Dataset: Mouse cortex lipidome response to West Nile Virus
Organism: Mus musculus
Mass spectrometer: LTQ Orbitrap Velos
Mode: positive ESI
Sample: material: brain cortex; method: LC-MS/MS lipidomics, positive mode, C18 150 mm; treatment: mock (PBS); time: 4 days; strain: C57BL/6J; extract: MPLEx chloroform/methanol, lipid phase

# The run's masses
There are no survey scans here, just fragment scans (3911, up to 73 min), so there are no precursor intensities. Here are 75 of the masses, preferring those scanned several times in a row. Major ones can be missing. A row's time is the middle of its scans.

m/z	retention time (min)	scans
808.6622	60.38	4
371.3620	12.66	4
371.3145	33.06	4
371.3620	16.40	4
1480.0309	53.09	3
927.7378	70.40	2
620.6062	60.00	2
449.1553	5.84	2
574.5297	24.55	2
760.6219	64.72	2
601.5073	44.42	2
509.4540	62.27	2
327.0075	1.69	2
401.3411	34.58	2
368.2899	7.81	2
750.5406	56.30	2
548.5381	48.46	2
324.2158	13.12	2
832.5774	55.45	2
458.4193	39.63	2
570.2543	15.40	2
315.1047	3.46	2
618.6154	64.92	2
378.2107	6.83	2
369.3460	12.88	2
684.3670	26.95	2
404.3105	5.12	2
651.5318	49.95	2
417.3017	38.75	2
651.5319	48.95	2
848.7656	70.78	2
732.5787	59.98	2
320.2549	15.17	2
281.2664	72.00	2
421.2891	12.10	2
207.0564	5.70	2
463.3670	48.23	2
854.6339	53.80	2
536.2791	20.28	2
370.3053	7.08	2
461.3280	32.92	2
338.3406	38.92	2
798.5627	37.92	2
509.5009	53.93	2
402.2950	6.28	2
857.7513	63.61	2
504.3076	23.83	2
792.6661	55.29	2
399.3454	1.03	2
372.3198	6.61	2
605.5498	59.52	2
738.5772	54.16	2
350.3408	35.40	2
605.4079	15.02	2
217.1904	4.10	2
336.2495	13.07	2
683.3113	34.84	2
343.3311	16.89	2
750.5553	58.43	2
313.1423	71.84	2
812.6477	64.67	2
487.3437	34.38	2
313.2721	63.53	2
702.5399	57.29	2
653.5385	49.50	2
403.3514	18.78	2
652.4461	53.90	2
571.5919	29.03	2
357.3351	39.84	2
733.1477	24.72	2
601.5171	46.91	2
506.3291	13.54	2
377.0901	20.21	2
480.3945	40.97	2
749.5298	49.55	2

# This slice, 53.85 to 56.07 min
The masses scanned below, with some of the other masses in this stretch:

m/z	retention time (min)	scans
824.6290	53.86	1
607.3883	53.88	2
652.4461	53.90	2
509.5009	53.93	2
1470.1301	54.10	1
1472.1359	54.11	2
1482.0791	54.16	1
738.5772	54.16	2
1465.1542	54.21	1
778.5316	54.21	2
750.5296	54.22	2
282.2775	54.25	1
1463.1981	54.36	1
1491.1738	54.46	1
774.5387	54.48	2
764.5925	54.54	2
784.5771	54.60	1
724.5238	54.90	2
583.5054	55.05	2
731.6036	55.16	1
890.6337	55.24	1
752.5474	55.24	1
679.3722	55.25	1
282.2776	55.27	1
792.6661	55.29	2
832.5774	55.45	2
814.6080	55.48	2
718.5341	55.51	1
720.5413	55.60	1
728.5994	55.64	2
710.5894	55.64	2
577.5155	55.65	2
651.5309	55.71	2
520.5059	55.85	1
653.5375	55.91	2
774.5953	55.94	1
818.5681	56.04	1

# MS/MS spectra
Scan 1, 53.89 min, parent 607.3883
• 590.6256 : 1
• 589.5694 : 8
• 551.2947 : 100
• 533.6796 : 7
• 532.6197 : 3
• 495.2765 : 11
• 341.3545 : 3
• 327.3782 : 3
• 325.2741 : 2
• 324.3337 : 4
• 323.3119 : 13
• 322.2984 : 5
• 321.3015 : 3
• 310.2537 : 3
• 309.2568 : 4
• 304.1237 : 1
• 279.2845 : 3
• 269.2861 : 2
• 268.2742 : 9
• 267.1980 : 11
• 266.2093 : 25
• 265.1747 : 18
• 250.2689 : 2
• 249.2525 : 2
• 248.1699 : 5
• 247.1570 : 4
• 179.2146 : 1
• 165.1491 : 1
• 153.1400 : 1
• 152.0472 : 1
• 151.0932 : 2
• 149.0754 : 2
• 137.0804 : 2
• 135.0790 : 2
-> Tentative composition C38H56O4P+. A better scan would help confirm this.

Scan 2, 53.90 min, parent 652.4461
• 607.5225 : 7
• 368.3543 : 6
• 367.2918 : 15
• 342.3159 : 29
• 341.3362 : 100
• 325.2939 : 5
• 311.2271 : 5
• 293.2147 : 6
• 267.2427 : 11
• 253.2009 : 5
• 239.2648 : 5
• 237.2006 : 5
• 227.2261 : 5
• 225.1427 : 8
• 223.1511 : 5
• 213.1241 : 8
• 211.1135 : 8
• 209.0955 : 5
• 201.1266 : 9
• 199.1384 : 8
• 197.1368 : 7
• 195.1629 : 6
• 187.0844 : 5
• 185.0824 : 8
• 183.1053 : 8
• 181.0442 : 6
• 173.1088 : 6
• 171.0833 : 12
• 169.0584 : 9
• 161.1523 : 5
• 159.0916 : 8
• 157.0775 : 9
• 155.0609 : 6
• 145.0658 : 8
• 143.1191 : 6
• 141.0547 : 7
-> Small ions: 159.0916 C10H11N2+, 141.0547 C7H9O3+. Formula: undetermined. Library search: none.

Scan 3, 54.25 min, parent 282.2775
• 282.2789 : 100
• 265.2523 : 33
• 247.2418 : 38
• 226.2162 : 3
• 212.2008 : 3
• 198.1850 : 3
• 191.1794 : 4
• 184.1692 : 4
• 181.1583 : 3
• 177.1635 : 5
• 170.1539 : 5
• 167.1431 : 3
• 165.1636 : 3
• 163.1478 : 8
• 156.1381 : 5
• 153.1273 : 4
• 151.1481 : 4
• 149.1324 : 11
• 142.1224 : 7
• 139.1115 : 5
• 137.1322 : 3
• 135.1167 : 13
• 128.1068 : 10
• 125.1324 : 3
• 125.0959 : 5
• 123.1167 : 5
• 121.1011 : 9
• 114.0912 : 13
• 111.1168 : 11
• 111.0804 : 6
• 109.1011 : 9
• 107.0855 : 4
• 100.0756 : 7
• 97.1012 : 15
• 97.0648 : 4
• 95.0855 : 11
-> Mass differences fit NH3 to 265.2523, H2O + NH3 to 247.2418. Fragments: 265.2523 C18H33O+, 247.2418 C18H31+, 97.1012 C7H13+. A weak lead: FA 18:1 amide, C18H35NO, [M+H]+.

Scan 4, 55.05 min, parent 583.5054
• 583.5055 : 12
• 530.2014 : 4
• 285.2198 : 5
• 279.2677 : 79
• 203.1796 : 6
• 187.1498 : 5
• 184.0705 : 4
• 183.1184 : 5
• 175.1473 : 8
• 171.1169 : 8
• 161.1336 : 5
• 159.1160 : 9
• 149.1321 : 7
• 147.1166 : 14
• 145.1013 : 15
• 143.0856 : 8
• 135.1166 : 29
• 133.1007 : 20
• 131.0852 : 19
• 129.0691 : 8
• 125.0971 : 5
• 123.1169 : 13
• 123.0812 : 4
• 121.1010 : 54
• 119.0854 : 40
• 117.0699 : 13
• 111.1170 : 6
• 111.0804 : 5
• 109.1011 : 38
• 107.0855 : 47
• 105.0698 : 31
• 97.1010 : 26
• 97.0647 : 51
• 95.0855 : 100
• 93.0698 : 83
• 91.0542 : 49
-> Assigned ions: 279.2677 C19H35O+, 121.1010 C9H13+, 95.0855 C7H11+, 93.0698 C7H9+. Tentative composition C39H67O3+.

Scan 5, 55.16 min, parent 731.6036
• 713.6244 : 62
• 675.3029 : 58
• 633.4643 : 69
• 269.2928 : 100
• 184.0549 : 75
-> Tentative composition C41H84N2O6P+.

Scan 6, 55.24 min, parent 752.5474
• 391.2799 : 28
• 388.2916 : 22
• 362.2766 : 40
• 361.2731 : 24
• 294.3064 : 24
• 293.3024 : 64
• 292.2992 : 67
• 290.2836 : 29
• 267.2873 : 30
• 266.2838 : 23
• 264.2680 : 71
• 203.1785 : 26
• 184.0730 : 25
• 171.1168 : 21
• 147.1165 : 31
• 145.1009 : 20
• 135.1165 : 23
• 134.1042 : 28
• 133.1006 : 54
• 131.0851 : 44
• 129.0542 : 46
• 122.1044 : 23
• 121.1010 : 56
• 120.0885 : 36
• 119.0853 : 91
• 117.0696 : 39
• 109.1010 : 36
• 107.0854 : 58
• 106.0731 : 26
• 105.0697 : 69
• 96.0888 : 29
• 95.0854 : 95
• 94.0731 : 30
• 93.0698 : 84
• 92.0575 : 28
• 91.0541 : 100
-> Tentative composition C43H77NO7P+. The selected precursor is its M+2 isotope peak.

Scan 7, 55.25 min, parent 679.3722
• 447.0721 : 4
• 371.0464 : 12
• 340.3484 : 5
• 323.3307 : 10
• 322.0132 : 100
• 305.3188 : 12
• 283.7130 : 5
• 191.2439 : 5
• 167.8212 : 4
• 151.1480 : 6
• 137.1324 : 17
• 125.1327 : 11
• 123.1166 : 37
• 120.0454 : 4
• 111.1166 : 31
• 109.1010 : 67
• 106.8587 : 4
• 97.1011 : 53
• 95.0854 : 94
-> Small ions: 123.1166 C9H15+, 111.1166 C8H15+, 109.1010 C8H13+, 97.1011 C7H13+, 95.0854 C7H11+. Formula: undetermined. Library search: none.

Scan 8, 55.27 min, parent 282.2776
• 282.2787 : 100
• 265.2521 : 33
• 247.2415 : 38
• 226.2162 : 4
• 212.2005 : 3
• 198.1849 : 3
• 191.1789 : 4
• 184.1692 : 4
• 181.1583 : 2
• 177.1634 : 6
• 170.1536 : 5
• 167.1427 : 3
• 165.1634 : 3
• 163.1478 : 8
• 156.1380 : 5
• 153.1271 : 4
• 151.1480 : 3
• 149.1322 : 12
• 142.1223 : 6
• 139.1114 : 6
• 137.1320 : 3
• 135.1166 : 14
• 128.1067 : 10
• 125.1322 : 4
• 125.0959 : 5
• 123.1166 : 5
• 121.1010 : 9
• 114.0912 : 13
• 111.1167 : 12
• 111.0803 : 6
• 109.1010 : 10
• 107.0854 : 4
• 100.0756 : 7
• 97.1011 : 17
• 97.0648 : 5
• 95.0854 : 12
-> Mass differences fit NH3 to 265.2521, H2O + NH3 to 247.2415. Assigned ions: 265.2521 C18H33O+, 247.2415 C18H31+, 149.1322 C11H17+, 135.1166 C10H15+, 114.0912 C6H12NO+, 97.1011 C7H13+. A weak lead: FA 18:1 amide, C18H35NO, [M+H]+.

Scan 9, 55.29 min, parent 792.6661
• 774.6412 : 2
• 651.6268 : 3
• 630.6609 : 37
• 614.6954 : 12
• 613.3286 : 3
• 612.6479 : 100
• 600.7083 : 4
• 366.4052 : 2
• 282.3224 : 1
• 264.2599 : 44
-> Ion formula C48H90NO7+; adduct and structure open. A better scan would help confirm this.

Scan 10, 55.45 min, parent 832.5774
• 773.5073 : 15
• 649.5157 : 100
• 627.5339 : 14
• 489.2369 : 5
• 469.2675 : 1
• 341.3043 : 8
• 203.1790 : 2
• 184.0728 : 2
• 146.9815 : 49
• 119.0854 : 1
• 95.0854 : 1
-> Mass differences fit C3H9N to 773.5073. Fragment formulas: 773.5073 C43H75NaO8P+, 146.9815 C2H5NaO4P+. A weak lead: PC 38:4, C46H84NO8P, [M+Na]+.

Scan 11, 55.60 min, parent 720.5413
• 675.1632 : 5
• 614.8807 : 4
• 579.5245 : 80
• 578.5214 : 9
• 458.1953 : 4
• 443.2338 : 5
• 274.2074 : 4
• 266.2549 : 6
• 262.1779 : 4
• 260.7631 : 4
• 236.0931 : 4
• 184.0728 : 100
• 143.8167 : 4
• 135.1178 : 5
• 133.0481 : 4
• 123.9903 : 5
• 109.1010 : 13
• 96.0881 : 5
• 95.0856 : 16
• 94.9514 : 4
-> Mass differences fit C2H8NO4P to 579.5245. Small ions: 109.1010 C8H13+, 95.0856 C7H11+. Formula: undetermined. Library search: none.

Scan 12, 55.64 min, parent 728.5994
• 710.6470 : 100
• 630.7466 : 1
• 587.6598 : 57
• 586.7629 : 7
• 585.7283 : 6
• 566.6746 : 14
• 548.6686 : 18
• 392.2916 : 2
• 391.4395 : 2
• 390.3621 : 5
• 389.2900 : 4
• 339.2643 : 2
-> Ion formula C42H82NO8+; adduct and structure open. A better scan would help confirm this. Much of the strong signal is not assigned to this ion.

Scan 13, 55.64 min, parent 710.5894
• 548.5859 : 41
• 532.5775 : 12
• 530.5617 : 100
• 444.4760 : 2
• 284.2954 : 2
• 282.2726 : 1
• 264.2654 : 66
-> Ion formula C42H80NO7+; adduct and structure open. A better scan would help confirm this.

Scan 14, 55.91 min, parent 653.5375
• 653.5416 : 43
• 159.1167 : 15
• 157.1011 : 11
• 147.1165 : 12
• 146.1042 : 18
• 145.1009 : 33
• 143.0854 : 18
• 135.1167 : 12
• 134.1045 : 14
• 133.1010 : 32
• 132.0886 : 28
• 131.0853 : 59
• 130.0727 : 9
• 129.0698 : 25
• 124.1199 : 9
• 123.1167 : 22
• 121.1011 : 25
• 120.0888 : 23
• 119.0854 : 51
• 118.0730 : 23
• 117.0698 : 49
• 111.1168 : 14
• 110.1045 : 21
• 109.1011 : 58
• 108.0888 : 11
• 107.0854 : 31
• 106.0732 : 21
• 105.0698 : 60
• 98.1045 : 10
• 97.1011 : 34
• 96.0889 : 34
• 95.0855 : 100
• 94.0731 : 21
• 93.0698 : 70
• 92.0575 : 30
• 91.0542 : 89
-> Small ions: 131.0853 C10H11+, 105.0698 C8H9+, 95.0855 C7H11+, 93.0698 C7H9+, 91.0542 C7H7+. Possible markers: 91.0542 (benzyl or tropylium). Formula: undetermined. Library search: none.

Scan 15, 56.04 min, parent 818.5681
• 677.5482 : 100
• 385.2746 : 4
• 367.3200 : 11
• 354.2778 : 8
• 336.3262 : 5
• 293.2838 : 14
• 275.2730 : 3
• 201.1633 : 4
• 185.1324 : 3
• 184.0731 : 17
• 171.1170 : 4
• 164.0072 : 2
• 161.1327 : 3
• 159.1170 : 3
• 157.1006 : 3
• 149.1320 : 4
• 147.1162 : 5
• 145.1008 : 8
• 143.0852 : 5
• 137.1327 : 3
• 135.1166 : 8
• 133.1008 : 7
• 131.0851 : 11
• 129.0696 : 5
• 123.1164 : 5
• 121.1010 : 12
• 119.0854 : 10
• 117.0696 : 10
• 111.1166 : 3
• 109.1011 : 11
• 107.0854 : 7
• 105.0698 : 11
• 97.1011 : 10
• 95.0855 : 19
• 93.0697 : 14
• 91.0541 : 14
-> Mass differences fit C2H8NO4P to 677.5482. Assigned ions: 184.0731 C5H15NO4P+, 95.0855 C7H11+, 93.0697 C7H9+, 91.0541 C7H7+. Ion formula C47H81NO8P+; adduct and structure open.

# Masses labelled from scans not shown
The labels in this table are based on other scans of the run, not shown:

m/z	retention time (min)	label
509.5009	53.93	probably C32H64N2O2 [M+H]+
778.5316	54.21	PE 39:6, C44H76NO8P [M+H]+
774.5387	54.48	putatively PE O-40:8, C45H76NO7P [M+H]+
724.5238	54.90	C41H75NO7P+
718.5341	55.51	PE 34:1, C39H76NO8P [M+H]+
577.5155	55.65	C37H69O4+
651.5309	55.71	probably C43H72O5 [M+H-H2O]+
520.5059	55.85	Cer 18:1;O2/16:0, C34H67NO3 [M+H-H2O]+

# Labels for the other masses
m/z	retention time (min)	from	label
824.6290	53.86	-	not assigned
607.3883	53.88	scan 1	tentatively C38H56O4P+
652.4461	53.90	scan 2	not assigned
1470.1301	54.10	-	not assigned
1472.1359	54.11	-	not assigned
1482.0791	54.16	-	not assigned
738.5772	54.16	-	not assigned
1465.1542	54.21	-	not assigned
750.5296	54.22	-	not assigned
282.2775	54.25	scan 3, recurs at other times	tentatively FA 18:1 amide, C18H35NO [M+H]+, usually a lab contaminant (perhaps background, or a peak's tail)
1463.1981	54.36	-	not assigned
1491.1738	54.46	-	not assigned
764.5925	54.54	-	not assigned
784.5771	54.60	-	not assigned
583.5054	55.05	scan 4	tentatively C39H67O3+
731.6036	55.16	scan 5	tentatively C41H84N2O6P+
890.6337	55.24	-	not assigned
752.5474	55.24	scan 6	perhaps an isotope peak of C43H77NO7P+
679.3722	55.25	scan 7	not assigned
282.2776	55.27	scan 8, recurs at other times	tentatively FA 18:1 amide, C18H35NO [M+H]+, usually a lab contaminant (perhaps background, or a peak's tail)
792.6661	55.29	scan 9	probably C48H90NO7+
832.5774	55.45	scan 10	tentatively PC 38:4, C46H84NO8P [M+Na]+
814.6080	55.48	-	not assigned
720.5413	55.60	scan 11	not assigned
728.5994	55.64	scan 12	probably C42H82NO8+ (the spectrum may be mixed)
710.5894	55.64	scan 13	probably C42H80NO7+
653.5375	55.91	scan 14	not assigned
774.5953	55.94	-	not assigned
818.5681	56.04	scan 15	C47H81NO8P+